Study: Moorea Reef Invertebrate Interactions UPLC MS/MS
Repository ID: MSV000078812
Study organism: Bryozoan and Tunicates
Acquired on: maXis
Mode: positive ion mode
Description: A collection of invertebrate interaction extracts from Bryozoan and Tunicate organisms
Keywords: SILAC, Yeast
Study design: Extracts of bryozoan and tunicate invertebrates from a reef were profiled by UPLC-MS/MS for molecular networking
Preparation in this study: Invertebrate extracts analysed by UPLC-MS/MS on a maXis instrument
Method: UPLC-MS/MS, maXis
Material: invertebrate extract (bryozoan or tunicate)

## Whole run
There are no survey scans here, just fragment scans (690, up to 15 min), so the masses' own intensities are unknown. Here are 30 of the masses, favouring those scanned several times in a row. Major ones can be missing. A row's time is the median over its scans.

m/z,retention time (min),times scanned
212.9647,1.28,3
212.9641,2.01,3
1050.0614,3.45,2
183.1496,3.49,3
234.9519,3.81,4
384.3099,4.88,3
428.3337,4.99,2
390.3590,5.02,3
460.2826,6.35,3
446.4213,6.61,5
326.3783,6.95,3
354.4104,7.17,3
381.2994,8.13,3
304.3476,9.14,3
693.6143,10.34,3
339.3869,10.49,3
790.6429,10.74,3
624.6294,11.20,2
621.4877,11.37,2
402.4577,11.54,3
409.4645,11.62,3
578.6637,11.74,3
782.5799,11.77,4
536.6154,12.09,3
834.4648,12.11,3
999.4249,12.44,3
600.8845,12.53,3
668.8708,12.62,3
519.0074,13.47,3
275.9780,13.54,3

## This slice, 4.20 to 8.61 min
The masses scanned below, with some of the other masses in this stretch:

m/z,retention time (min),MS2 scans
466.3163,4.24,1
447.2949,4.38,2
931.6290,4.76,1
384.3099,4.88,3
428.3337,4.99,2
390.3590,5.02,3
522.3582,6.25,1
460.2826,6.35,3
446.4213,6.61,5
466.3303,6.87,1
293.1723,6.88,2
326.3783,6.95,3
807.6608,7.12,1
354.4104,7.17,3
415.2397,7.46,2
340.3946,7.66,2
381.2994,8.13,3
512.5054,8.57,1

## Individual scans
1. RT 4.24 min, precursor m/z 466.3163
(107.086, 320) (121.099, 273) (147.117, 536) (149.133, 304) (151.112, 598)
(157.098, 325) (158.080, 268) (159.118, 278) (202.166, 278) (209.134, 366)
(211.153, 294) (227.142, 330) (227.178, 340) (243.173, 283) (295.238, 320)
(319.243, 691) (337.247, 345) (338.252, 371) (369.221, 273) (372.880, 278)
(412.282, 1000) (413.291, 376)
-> The ion is C26H44NO6+. (p = 0.97)

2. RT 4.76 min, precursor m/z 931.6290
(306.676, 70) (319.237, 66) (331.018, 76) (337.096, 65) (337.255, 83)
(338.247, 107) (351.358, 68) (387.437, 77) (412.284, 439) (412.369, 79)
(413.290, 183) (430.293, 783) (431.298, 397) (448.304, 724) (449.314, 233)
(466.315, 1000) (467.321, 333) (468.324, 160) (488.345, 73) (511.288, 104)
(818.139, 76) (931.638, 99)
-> The ion is C52H87N2O12+. (p = 1.00) Class: Steroids and steroid derivatives.

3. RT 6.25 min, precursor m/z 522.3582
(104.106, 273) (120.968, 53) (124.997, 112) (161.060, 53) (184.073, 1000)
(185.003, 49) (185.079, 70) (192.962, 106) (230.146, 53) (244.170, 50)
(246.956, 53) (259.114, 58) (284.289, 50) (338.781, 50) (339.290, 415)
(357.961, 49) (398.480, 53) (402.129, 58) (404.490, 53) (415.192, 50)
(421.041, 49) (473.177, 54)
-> The ion is C26H53NO7P+. (p = 0.97) Class: Glycerophospholipids.

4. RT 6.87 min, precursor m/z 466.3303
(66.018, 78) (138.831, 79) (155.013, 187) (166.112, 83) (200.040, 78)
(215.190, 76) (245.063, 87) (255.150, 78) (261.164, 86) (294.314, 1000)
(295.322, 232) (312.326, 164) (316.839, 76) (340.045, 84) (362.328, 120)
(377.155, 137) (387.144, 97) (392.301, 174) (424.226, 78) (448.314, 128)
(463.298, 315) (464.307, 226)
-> The ion is C23H49NO6P+. (p = 0.90)

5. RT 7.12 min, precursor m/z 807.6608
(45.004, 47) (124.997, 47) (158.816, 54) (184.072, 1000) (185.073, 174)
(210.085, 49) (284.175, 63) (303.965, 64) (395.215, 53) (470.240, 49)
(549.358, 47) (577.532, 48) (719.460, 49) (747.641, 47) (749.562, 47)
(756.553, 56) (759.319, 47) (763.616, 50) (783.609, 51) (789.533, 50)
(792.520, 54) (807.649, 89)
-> The ion is C44H92N2O8P+. (p = 0.90)

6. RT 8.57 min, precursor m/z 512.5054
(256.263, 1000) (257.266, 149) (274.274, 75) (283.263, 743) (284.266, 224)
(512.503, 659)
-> The ion is C32H66NO3+. (p = 0.99)

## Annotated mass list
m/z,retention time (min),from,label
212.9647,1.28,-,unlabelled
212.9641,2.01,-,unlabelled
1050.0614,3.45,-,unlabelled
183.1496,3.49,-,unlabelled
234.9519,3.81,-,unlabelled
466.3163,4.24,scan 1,C26H44NO6+
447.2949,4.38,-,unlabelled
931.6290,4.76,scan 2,C52H87N2O12+
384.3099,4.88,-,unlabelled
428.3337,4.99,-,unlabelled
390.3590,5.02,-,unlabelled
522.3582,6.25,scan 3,C26H53NO7P+
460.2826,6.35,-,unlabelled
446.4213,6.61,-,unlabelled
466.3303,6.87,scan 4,C23H49NO6P+
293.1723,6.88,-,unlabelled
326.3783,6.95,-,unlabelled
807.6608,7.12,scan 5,C44H92N2O8P+
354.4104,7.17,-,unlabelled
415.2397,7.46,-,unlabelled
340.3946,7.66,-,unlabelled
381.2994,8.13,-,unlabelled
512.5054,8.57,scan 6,C32H66NO3+
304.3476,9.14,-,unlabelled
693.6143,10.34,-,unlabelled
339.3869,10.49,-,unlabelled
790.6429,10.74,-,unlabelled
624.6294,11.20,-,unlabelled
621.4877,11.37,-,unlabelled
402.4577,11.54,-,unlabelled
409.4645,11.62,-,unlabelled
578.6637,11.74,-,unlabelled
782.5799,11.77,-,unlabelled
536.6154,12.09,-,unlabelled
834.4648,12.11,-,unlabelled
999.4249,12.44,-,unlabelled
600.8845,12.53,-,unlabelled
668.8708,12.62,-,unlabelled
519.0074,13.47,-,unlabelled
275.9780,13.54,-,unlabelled